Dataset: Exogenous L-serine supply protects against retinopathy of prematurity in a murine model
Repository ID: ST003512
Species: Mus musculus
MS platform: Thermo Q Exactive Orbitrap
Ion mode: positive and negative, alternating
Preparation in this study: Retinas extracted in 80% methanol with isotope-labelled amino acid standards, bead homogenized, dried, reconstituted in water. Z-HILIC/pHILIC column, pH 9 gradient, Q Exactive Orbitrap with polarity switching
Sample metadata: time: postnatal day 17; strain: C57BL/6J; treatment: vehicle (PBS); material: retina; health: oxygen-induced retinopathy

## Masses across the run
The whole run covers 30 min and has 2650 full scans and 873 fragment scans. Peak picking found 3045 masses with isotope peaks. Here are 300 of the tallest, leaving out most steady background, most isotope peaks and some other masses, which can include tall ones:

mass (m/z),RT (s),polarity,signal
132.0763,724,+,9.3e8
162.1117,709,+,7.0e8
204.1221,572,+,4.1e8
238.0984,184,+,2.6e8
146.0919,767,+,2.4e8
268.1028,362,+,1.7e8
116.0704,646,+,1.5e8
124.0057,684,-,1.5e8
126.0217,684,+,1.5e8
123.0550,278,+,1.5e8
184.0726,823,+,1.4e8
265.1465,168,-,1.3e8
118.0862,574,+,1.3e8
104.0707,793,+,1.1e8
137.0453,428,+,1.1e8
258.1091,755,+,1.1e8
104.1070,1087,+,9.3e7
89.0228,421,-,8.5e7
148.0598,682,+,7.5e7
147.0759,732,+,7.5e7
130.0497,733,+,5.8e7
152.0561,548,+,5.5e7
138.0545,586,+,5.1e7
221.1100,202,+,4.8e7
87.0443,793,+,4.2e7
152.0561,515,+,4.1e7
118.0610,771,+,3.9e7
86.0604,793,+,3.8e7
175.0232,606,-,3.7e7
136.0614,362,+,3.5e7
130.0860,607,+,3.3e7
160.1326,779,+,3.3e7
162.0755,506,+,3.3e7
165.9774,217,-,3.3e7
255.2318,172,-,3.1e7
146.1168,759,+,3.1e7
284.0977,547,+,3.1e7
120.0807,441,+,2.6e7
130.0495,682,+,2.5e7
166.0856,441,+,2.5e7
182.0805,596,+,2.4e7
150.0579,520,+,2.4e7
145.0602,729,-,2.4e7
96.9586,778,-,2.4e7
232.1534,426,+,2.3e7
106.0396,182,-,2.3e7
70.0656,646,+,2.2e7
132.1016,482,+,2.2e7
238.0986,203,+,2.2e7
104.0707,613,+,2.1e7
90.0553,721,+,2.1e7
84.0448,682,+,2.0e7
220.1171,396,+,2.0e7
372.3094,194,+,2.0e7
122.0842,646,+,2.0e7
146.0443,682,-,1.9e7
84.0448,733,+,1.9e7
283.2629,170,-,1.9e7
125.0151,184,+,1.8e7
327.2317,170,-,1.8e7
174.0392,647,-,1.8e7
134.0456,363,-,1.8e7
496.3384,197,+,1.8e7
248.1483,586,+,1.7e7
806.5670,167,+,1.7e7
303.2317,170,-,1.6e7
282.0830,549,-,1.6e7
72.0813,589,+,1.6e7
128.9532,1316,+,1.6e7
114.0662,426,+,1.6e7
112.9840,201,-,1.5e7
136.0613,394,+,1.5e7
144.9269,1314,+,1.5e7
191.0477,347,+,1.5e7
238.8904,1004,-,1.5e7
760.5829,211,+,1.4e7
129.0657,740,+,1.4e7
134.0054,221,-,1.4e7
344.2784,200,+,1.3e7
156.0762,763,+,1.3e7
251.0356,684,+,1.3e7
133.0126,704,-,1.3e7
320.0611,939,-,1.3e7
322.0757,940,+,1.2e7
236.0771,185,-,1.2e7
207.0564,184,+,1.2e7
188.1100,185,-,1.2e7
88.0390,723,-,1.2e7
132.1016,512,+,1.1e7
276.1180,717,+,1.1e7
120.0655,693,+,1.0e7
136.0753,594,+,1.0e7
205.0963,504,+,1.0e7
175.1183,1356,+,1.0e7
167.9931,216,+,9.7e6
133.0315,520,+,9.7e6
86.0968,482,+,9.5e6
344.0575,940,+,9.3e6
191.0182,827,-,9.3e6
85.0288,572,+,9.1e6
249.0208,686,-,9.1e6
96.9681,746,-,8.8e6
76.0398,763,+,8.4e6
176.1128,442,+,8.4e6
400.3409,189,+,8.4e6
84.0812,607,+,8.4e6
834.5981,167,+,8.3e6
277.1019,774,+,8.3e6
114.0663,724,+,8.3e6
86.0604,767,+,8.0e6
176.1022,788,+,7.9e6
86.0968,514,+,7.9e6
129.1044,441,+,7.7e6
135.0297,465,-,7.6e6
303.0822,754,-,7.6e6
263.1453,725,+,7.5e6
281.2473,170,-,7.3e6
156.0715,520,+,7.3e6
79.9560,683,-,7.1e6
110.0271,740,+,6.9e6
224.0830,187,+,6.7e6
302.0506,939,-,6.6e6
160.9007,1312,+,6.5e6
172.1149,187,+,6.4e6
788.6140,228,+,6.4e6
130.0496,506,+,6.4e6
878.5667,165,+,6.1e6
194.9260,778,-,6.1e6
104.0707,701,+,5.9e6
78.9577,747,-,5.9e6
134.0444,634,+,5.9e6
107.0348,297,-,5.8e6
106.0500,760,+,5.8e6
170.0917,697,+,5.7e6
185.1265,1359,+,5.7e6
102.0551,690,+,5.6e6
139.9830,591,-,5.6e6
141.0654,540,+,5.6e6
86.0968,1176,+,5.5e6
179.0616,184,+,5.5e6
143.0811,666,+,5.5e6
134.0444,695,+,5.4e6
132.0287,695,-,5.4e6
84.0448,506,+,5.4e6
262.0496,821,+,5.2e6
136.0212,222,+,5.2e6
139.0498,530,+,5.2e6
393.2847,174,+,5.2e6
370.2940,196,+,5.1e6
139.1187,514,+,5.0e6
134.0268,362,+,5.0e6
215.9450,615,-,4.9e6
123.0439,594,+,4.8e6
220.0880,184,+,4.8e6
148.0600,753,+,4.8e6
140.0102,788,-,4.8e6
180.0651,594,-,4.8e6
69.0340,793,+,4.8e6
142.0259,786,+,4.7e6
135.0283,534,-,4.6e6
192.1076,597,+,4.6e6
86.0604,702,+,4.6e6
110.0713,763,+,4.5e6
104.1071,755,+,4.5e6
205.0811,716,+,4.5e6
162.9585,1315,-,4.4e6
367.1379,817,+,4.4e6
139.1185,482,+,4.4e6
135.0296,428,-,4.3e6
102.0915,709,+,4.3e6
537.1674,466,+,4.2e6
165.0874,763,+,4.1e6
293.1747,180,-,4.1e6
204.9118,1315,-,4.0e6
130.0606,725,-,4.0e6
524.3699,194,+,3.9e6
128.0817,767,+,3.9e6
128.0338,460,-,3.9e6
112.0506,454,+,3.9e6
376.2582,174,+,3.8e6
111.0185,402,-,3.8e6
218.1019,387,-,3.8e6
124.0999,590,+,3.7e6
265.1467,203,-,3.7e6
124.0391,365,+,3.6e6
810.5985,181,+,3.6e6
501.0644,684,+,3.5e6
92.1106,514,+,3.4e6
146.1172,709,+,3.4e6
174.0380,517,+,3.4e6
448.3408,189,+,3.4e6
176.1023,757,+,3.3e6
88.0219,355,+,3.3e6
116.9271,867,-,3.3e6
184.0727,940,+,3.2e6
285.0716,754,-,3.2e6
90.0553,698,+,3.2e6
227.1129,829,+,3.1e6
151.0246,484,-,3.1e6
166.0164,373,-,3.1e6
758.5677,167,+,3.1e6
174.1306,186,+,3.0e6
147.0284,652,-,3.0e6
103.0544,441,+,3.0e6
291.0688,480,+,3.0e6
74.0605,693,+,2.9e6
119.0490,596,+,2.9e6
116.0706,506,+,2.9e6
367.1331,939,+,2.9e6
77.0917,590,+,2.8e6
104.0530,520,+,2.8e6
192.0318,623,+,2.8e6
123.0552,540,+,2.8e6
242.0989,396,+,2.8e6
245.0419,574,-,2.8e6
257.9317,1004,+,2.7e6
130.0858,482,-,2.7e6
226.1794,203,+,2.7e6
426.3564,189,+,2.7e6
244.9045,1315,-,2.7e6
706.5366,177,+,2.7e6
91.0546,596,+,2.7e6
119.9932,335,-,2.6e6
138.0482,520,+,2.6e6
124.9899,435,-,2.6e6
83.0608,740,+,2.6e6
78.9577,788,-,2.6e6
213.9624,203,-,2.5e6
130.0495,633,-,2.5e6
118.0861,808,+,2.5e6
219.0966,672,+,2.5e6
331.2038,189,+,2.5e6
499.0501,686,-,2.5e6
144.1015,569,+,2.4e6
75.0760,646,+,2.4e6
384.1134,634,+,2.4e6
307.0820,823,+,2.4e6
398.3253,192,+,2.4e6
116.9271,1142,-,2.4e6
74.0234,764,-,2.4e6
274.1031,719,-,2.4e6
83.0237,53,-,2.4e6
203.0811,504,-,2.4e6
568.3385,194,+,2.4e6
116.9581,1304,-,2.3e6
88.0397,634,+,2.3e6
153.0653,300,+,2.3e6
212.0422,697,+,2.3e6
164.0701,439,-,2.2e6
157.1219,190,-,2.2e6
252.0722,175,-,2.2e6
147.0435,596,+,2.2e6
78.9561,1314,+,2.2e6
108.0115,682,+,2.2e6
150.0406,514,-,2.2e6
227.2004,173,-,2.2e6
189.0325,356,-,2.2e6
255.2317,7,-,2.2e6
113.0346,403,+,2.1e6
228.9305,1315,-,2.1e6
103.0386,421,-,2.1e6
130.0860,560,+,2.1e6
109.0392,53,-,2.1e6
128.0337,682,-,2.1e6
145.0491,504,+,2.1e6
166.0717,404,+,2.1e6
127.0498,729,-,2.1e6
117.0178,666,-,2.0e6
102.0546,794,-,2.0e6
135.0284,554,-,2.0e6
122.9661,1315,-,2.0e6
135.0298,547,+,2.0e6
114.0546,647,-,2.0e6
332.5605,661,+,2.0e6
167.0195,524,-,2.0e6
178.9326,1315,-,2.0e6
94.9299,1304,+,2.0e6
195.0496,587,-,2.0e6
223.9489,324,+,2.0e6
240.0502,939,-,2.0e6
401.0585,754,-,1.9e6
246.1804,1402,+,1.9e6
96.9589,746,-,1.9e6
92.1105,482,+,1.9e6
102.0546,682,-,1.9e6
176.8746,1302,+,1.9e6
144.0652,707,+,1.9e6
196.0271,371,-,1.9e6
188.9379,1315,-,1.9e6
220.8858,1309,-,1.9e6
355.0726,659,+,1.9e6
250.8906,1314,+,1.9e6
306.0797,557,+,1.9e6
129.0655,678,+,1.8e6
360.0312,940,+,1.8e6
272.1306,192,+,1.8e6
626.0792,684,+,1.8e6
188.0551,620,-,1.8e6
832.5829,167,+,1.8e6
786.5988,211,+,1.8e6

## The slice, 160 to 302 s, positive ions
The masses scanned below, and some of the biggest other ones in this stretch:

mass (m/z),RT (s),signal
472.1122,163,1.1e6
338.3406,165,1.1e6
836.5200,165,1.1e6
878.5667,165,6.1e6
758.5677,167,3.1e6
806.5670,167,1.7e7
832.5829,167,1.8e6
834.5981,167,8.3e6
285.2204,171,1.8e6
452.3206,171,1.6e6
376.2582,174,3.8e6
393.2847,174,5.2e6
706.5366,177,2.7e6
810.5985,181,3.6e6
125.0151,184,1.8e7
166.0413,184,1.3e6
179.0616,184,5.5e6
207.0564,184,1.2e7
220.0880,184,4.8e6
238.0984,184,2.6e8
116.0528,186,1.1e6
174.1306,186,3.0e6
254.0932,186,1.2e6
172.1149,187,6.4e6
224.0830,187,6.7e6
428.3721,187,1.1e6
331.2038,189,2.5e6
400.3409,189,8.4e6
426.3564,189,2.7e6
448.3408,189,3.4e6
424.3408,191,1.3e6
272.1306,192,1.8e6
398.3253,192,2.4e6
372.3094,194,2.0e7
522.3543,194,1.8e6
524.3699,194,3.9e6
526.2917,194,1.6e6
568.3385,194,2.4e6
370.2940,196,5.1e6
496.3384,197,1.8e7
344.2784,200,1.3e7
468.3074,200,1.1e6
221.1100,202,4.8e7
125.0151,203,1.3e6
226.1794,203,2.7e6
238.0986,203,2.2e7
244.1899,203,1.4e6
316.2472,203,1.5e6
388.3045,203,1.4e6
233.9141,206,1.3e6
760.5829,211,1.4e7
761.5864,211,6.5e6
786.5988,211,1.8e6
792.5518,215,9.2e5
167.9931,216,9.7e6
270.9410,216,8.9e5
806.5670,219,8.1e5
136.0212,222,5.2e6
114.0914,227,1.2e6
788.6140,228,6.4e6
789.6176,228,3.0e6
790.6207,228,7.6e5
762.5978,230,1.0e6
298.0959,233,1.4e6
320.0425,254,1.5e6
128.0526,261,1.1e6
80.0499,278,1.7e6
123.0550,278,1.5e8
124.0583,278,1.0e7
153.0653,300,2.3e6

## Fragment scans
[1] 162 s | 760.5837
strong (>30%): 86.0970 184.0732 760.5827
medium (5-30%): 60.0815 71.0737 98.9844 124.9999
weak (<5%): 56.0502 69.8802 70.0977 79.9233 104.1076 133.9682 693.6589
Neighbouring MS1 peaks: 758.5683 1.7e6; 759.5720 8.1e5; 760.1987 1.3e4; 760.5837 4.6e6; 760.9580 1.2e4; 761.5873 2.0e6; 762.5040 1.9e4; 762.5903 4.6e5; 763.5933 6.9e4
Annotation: [M+H]+ of PC 34:1, C42H82NO8P (rule-based lipid annotation).
Peak assignments: 60.0815 C3H10N+; 86.0970 C5H12N+; 98.9844 H4O4P+; 124.9999 C2H6O4P+; 184.0732 C5H15NO4P+; 760.5827 C42H83NO8P+ precursor

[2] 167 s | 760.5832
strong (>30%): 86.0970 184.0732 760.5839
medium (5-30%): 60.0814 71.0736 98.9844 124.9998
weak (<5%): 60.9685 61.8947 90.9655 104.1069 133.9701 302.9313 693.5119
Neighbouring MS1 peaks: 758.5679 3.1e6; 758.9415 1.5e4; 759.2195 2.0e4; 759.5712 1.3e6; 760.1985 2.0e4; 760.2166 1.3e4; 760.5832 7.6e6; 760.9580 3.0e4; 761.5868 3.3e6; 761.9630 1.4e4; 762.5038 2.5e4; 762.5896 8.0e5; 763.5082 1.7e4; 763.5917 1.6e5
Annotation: Lipid: PC 34:1 (C42H82NO8P, [M+H]+).
Peak assignments: 60.0814 C3H10N+; 86.0970 C5H12N+; 98.9844 H4O4P+; 124.9998 C2H6O4P+; 184.0732 C5H15NO4P+; 760.5839 C42H83NO8P+ precursor

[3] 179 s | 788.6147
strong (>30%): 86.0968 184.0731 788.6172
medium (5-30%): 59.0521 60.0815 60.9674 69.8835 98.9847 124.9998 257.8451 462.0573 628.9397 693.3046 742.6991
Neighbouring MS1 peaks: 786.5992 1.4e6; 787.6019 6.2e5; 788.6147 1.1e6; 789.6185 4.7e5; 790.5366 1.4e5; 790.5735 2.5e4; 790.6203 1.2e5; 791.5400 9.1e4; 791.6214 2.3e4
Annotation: Fragments are those of a phosphatidylcholine. Mass fits PC 36:1, C44H86NO8P, as [M+H]+.
Peak assignments: 60.0815 C3H10N+; 86.0968 C5H12N+; 98.9847 H4O4P+; 124.9998 C2H6O4P+; 184.0731 C5H15NO4P+; 788.6172 C44H87NO8P+ precursor

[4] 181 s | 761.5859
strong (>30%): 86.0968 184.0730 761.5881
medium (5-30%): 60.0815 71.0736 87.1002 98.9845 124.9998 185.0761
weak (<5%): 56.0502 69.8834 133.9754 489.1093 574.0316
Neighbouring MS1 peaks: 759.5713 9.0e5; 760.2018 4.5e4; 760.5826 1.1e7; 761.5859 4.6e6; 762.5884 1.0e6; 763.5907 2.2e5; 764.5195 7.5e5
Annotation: Likely formula C42H82NO8P ([M+H]+, ion C42H83NO8P+). Confidence 0.90. Class: Glycerophospholipids. The selected precursor is its M+1 isotope peak.

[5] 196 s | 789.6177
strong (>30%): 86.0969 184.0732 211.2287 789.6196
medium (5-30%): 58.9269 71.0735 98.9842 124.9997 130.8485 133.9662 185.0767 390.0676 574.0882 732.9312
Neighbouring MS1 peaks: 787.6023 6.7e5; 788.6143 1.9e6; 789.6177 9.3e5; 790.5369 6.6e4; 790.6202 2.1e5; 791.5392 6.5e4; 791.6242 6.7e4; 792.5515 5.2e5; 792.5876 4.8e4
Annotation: Tentatively the lipid PC 36:1 (C44H86NO8P, [M+H]+). The selected precursor is its M+1 isotope peak. Confidence 0.67.

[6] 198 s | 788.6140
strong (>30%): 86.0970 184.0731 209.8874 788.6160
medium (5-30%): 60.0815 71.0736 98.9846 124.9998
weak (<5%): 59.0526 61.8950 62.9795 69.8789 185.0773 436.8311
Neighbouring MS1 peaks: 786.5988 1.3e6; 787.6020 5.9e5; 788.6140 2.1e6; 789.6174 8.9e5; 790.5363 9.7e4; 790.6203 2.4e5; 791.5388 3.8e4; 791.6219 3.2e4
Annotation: Lipid: PC 36:1 (C44H86NO8P, [M+H]+). Only the total of carbons and double bonds is known.
Peak assignments: 60.0815 C3H10N+; 86.0970 C5H12N+; 98.9846 H4O4P+; 124.9998 C2H6O4P+; 184.0731 C5H15NO4P+; 788.6160 C44H87NO8P+ precursor

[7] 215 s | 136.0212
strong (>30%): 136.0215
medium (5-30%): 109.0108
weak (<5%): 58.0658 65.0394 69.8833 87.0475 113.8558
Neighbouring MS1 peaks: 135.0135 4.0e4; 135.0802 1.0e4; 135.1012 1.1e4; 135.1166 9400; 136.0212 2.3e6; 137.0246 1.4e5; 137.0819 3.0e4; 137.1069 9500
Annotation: Ion formula C7H6NS+; adduct and structure open. Possibly formed in the source. Confidence 0.96.
Peak assignments: 65.0394 C5H5+ (C2HNS lost); 109.0108 C6H5S+ (HCN lost); 136.0215 C7H6NS+ precursor

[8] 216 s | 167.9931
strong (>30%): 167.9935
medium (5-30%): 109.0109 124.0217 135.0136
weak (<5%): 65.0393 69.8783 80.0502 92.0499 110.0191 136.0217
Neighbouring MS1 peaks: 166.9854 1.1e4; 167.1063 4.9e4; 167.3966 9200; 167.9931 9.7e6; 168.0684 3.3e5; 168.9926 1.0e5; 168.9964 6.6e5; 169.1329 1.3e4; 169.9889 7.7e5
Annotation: Putatively 2-Mercaptobenzothiazole (C7H5NS2, [M+H]+): c1cccc2[nH]c(=S)sc12.
Peak assignments: 65.0393 C5H5+ (C2HNS2 lost); 92.0499 C6H6N+ (CS2 lost); 109.0109 C6H5S+ (CHNS lost); 110.0191 C6H6S+•; 124.0217 C6H6NS+ (CS lost); 135.0136 C7H5NS+•; 136.0217 C7H6NS+ (S lost); 167.9935 C7H6NS2+ precursor

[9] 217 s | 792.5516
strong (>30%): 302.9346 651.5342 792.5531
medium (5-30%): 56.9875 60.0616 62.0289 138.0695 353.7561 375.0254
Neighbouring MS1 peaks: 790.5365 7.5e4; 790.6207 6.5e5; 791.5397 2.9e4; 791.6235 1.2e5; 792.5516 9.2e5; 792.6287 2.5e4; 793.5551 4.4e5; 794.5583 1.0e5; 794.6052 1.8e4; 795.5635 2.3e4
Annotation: phosphatidylethanolamine; PE 40:6; C45H78NO8P; [M+H]+.

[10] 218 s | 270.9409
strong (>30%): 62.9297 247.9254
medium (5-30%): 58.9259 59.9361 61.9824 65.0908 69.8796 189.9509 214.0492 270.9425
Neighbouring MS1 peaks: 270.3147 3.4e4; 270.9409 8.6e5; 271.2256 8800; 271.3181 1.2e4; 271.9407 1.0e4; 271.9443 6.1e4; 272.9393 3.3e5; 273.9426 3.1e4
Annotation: Likely inorganic or metal-containing ion. Confidence 0.80.

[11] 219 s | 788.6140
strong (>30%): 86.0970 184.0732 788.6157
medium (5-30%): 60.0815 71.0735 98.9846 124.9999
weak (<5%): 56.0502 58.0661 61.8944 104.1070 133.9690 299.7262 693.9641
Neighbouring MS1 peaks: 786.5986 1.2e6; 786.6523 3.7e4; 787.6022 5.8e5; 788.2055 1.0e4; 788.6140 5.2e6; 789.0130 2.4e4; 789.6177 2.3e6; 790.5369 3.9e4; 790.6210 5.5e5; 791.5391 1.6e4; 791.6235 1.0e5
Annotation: phosphatidylcholine; PC 36:1; C44H86NO8P; [M+H]+. Sum composition; the individual chains are not resolved.
Peak assignments: 60.0815 C3H10N+; 86.0970 C5H12N+; 98.9846 H4O4P+; 124.9999 C2H6O4P+; 184.0732 C5H15NO4P+; 788.6157 C44H87NO8P+ precursor

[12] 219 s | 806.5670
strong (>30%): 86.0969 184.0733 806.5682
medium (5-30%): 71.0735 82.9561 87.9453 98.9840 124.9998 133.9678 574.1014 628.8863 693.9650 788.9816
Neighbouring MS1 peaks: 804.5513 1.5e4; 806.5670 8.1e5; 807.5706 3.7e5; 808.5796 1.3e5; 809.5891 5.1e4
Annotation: Level 3: PC 38:6 | C46H80NO8P | [M+H]+. Only the total of carbons and double bonds is known.
Peak assignments: 86.0969 C5H12N+; 98.9840 H4O4P+; 124.9998 C2H6O4P+; 184.0733 C5H15NO4P+; 806.5682 C46H81NO8P+ precursor

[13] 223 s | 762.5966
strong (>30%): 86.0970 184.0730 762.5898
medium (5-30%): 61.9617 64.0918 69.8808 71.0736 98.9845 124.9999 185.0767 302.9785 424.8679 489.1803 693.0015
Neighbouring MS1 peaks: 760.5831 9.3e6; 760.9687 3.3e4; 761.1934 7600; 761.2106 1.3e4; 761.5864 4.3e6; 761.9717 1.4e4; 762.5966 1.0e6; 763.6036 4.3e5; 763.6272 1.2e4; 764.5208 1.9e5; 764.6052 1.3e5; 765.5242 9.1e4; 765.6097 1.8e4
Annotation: Fragments are those of a phosphatidylcholine. Mass fits PC 34:0, C42H84NO8P, as [M+H]+. Only the total of carbons and double bonds is known.
Peak assignments: 86.0970 C5H12N+; 98.9845 H4O4P+; 124.9999 C2H6O4P+; 184.0730 C5H15NO4P+

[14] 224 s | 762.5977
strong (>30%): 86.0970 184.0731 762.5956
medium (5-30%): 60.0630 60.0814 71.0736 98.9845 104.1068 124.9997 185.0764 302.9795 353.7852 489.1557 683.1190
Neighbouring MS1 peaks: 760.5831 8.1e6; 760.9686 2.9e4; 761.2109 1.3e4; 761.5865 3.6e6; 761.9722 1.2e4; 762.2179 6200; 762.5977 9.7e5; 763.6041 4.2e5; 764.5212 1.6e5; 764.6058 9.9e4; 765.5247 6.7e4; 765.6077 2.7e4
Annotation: [M+H]+ of PC 34:0, C42H84NO8P (rule-based lipid annotation). Only the total of carbons and double bonds is known.
Peak assignments: 60.0814 C3H10N+; 86.0970 C5H12N+; 98.9845 H4O4P+; 104.1068 C5H14NO+; 124.9997 C2H6O4P+; 184.0731 C5H15NO4P+; 762.5956 C42H85NO8P+ precursor

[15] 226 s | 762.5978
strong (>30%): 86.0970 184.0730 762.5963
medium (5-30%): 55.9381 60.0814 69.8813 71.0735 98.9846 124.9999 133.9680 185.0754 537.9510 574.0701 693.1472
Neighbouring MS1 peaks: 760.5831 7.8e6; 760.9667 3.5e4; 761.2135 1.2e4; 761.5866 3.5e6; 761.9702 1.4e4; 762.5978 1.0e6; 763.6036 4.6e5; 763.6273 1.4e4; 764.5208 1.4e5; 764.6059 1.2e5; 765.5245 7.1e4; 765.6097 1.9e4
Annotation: [M+H]+ of PC 34:0, C42H84NO8P (rule-based lipid annotation). Sum composition; the individual chains are not resolved.
Peak assignments: 60.0814 C3H10N+; 86.0970 C5H12N+; 98.9846 H4O4P+; 124.9999 C2H6O4P+; 184.0730 C5H15NO4P+; 762.5963 C42H85NO8P+ precursor

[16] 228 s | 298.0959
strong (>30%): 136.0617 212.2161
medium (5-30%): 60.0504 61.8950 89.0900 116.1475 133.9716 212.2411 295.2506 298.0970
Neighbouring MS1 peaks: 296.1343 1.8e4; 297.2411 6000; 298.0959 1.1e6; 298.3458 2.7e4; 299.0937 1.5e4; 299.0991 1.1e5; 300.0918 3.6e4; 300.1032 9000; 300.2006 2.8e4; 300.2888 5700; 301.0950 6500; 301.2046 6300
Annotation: Likely 5'-methylthioadenosine, CSCC1OC(n2cnc3c(N)ncnc32)C(O)C1O (C11H15N5O3S, [M+H]+). Confidence 0.89. Class: 5'-deoxyribonucleosides. This scan alone may not settle the call.
Peak assignments: 136.0617 C5H6N5+ protonated adenine; 298.0970 C11H16N5O3S+ precursor
Ranked candidates for C11H15N5O3S [M+H]+: 5'-methylthioadenosine, CSCC1OC(n2cnc3c(N)ncnc32)C(O)C1O (0.89); none of these (0.11)

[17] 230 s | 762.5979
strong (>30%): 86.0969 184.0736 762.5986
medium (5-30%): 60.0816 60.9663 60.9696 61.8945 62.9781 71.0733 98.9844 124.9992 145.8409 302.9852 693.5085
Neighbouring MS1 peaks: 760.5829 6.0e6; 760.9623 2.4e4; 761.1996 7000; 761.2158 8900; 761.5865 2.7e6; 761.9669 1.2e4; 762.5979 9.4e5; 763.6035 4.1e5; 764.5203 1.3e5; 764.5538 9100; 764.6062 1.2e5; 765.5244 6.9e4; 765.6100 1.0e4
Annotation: Lipid: PC 34:0 (C42H84NO8P, [M+H]+). Only the total of carbons and double bonds is known.
Peak assignments: 60.0816 C3H10N+; 86.0969 C5H12N+; 98.9844 H4O4P+; 124.9992 C2H6O4P+; 184.0736 C5H15NO4P+; 762.5986 C42H85NO8P+ precursor

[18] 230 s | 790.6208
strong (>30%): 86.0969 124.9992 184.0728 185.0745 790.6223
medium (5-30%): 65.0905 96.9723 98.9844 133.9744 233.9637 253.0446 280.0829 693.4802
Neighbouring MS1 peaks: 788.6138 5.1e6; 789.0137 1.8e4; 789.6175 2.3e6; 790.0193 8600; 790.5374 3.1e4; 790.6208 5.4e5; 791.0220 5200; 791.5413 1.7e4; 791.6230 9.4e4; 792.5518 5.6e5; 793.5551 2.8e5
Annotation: Likely the lipid PC 36:1 (C44H86NO8P, [M+H]+). The selected precursor is its M+2 isotope peak. Confidence 0.76.

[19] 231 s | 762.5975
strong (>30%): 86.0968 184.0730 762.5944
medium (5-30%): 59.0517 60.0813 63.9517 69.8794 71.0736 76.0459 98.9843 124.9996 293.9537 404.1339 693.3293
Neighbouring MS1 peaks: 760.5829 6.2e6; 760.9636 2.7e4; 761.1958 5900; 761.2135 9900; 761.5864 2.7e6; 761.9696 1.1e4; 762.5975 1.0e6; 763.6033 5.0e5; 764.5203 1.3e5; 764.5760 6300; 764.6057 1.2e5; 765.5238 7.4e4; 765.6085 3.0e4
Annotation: Fragments are those of a phosphatidylcholine. Mass fits PC 34:0, C42H84NO8P, as [M+H]+.
Peak assignments: 60.0813 C3H10N+; 86.0968 C5H12N+; 98.9843 H4O4P+; 124.9996 C2H6O4P+; 184.0730 C5H15NO4P+; 762.5944 C42H85NO8P+ precursor

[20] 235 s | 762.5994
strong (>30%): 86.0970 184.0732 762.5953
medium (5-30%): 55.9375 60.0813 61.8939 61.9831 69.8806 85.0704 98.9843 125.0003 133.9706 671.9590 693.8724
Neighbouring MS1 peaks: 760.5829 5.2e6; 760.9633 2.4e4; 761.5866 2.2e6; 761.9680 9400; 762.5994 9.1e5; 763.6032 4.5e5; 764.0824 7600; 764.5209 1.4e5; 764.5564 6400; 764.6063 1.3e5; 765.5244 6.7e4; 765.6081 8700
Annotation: Level 3: PC 34:0 | C42H84NO8P | [M+H]+.
Peak assignments: 60.0813 C3H10N+; 86.0970 C5H12N+; 98.9843 H4O4P+; 125.0003 C2H6O4P+; 184.0732 C5H15NO4P+; 762.5953 C42H85NO8P+ precursor

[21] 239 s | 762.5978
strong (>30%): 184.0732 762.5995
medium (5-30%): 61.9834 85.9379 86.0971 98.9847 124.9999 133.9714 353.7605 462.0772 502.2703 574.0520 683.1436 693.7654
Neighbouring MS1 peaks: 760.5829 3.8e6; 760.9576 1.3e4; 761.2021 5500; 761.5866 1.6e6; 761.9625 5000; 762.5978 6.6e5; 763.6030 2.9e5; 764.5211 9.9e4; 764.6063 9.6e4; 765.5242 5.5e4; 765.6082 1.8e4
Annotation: [M+H]+ of PC 34:0, C42H84NO8P (rule-based lipid annotation). Sum composition; the individual chains are not resolved.
Peak assignments: 86.0971 C5H12N+; 98.9847 H4O4P+; 124.9999 C2H6O4P+; 184.0732 C5H15NO4P+; 762.5995 C42H85NO8P+ precursor

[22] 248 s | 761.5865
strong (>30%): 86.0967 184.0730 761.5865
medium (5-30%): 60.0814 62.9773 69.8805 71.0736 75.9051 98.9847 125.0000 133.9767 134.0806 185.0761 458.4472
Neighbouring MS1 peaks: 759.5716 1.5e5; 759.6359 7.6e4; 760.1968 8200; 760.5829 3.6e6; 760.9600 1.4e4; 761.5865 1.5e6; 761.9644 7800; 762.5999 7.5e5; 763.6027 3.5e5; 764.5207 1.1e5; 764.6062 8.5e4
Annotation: Likely formula C42H82NO8P ([M+H]+, ion C42H83NO8P+). The selected precursor is its M+1 isotope peak. Confidence 0.80.

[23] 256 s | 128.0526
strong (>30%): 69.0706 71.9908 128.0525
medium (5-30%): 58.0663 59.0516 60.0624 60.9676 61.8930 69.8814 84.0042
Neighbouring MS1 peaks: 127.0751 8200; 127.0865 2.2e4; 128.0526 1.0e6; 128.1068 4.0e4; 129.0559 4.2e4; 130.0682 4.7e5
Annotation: Likely formula C6H9NS ([M+H]+, ion C6H10NS+). Confidence 0.70.
Peak assignments: 69.0706 C5H9+ (CHNS lost); 71.9908 C2H2NS+ (C4H8 lost); 128.0525 C6H10NS+ precursor
Ranked candidates for C6H9NS [M+H]+: 4-Pentenyl isothiocyanate, C=CCCCN=C=S (0.46); C=CC(C)CN=C=S (0.06); 1-(isothiocyanatomethyl)-1-methylcyclopropane, CC1(CN=C=S)CC1 (0.04); none of these (0.44)

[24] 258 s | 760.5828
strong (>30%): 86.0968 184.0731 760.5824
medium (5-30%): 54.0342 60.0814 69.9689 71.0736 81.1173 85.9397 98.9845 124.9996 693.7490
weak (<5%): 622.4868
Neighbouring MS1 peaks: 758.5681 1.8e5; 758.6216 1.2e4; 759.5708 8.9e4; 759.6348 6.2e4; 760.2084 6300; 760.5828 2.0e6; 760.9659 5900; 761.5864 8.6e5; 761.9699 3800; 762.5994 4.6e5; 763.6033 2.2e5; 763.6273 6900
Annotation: [M+H]+ of PC 34:1, C42H82NO8P (rule-based lipid annotation). Sum composition; the individual chains are not resolved.
Peak assignments: 54.0342 C3H4N+; 60.0814 C3H10N+; 86.0968 C5H12N+; 98.9845 H4O4P+; 124.9996 C2H6O4P+; 184.0731 C5H15NO4P+; 760.5824 C42H83NO8P+ precursor

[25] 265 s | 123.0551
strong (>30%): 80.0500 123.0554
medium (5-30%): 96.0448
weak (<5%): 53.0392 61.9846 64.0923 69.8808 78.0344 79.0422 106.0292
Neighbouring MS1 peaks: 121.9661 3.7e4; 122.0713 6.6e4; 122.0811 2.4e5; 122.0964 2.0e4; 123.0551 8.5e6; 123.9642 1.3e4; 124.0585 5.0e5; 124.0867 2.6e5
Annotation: Neutral formula C6H6N2O ([M+H]+); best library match Nicotinamide, SMILES NC(=O)c1cccnc1. Isomers are not excluded.
Peak assignments: 53.0392 C4H5+ (C2H2N2O lost); 78.0344 C5H4N+ (CH3NO lost); 80.0500 C5H6N+ (HNCO lost); 96.0448 C5H6NO+ (HCN lost); 106.0292 C6H4NO+ (NH3 lost); 123.0554 C6H7N2O+ precursor

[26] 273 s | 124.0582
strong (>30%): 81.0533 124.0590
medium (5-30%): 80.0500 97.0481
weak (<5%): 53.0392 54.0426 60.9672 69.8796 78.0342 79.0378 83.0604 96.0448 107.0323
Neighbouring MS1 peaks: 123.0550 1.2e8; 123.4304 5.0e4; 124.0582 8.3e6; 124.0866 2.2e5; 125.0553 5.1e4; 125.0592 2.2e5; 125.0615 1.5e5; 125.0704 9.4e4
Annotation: Ion formula C6H7N2O+; adduct and structure open. The selected precursor is its M+1 isotope peak.

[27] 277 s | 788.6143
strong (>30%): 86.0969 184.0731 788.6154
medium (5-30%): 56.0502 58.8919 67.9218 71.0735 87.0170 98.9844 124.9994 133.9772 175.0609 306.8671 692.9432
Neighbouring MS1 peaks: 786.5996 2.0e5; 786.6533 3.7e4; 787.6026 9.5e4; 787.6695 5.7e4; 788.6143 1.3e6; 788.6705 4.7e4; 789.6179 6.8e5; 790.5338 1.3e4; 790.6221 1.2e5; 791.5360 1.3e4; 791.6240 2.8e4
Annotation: Lipid: PC 36:1 (C44H86NO8P, [M+H]+). Only the total of carbons and double bonds is known.
Peak assignments: 56.0502 C3H6N+; 86.0969 C5H12N+; 98.9844 H4O4P+; 124.9994 C2H6O4P+; 175.0609 C7H11O5+; 184.0731 C5H15NO4P+; 788.6154 C44H87NO8P+ precursor

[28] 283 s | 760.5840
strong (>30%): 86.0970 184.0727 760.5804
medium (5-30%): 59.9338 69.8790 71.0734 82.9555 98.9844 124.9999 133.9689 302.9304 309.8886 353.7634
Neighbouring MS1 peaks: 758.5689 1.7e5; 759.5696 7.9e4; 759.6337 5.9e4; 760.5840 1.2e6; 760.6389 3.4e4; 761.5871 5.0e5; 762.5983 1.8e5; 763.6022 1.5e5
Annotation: PC 34:1, C42H82NO8P, [M+H]+; phosphatidylcholine by its class-specific fragments. Sum composition; the individual chains are not resolved.
Peak assignments: 86.0970 C5H12N+; 98.9844 H4O4P+; 124.9999 C2H6O4P+; 184.0727 C5H15NO4P+; 760.5804 C42H83NO8P+ precursor

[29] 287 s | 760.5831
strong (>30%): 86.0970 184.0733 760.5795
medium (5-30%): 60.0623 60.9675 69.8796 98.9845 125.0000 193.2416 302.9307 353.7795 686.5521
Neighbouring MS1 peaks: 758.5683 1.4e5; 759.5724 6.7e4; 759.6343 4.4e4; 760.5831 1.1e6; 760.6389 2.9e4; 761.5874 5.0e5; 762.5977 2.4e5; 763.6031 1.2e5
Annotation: phosphatidylcholine; PC 34:1; C42H82NO8P; [M+H]+. Only the total of carbons and double bonds is known.
Peak assignments: 86.0970 C5H12N+; 98.9845 H4O4P+; 125.0000 C2H6O4P+; 184.0733 C5H15NO4P+; 686.5521 C39H77NO6P+ (C3H6O2 lost); 760.5795 C42H83NO8P+ precursor

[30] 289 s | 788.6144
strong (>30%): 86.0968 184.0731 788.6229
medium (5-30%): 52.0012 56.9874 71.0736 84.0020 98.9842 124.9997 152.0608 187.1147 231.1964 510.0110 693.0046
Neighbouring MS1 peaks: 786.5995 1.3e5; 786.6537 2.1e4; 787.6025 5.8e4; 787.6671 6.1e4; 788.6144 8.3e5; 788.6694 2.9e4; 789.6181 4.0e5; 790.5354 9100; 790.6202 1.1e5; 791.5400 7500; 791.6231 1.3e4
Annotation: Lipid: PC 36:1 (C44H86NO8P, [M+H]+). Sum composition; the individual chains are not resolved.
Peak assignments: 86.0968 C5H12N+; 98.9842 H4O4P+; 124.9997 C2H6O4P+; 184.0731 C5H15NO4P+; 231.1964 C13H27O3+; 788.6229 C44H87NO8P+ precursor

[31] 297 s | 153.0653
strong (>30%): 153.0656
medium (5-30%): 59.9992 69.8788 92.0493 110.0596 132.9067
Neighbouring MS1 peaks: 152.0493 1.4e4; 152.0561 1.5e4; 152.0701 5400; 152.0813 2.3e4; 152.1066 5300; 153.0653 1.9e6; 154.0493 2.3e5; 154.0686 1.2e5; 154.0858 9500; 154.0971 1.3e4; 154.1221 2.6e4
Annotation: Likely formula C7H8N2O2 ([M+H]+, ion C7H9N2O2+). Confidence 0.87.
Peak assignments: 92.0493 C6H6N+ (CH3NO2 lost); 110.0596 C6H8NO+ (HNCO lost); 153.0656 C7H9N2O2+ precursor
Ranked candidates for C7H8N2O2 [M+H]+: N1-Methyl-2-pyridone-5-carboxamide, Cn1cc(C(N)=O)ccc1=O (0.38); 6-[(E)-prop-1-enyl]-1H-pyrimidine-2,4-dione, CC=Cc1cc(=O)[nH]c(=O)[nH]1 (0.05); 1H-azepin-2-yl carbamate, NC(=O)OC1=CC=CC=CN1 (0.04); none of these (0.53)

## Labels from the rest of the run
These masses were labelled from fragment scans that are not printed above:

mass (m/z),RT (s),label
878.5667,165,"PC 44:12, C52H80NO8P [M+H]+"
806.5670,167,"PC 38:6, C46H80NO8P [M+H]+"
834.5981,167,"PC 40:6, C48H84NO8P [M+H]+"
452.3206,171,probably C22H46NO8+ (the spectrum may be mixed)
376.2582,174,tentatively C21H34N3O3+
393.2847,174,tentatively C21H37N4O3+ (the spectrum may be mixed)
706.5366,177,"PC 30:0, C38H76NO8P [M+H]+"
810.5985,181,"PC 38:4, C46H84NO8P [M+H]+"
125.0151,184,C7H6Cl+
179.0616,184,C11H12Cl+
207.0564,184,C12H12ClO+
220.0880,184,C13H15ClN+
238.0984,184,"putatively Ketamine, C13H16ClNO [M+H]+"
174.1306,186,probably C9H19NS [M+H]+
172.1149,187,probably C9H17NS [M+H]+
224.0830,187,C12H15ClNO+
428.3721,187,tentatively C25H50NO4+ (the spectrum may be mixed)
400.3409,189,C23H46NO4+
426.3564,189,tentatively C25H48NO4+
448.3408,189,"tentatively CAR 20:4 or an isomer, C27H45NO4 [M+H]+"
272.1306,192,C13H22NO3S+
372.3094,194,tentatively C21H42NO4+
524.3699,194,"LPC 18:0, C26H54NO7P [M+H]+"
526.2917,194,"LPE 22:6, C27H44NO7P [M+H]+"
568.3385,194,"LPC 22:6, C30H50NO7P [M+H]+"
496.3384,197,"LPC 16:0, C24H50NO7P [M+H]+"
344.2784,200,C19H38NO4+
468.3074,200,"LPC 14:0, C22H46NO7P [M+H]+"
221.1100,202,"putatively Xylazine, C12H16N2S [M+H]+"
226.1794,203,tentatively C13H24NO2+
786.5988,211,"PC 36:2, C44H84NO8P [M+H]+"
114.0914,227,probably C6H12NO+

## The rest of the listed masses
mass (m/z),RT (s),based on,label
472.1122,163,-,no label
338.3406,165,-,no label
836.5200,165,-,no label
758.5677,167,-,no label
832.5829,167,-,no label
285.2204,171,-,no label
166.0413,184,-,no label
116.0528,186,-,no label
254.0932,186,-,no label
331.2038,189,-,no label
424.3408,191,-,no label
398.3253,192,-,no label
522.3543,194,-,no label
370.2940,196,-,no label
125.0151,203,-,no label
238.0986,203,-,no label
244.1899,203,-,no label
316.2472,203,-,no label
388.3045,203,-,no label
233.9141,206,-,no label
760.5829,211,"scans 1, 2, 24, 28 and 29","PC 34:1, C42H82NO8P [M+H]+"
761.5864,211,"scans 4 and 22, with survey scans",probably an isotope peak of 760.5829
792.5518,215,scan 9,"PE 40:6, C45H78NO8P [M+H]+"
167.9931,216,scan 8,"putatively 2-Mercaptobenzothiazole, C7H5NS2 [M+H]+, usually a lab contaminant"
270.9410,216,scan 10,probably an inorganic or metal-containing ion
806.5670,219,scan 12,"PC 38:6, C46H80NO8P [M+H]+"
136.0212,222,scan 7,C7H6NS+
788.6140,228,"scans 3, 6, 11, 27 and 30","PC 36:1, C44H86NO8P [M+H]+"
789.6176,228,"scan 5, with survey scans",probably an isotope peak of 788.6140
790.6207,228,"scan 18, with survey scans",probably an isotope peak of 788.6140
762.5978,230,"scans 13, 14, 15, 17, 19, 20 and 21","PC 34:0, C42H84NO8P [M+H]+"
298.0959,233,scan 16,"likely 5'-methylthioadenosine, C11H15N5O3S [M+H]+"
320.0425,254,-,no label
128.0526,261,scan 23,probably C6H9NS [M+H]+
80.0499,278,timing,probably an in-source fragment of the molecule that gives 123.0550 (putatively Nicotinamide)
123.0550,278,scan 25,"putatively Nicotinamide, C6H6N2O [M+H]+"
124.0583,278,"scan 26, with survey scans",probably an isotope peak of 123.0550
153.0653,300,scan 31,probably C7H8N2O2 [M+H]+

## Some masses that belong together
- At 278 s, 2 masses probably come from one molecule, putatively Nicotinamide (C6H6N2O): 123.0550 [M+H]+ and 80.0499 fragment.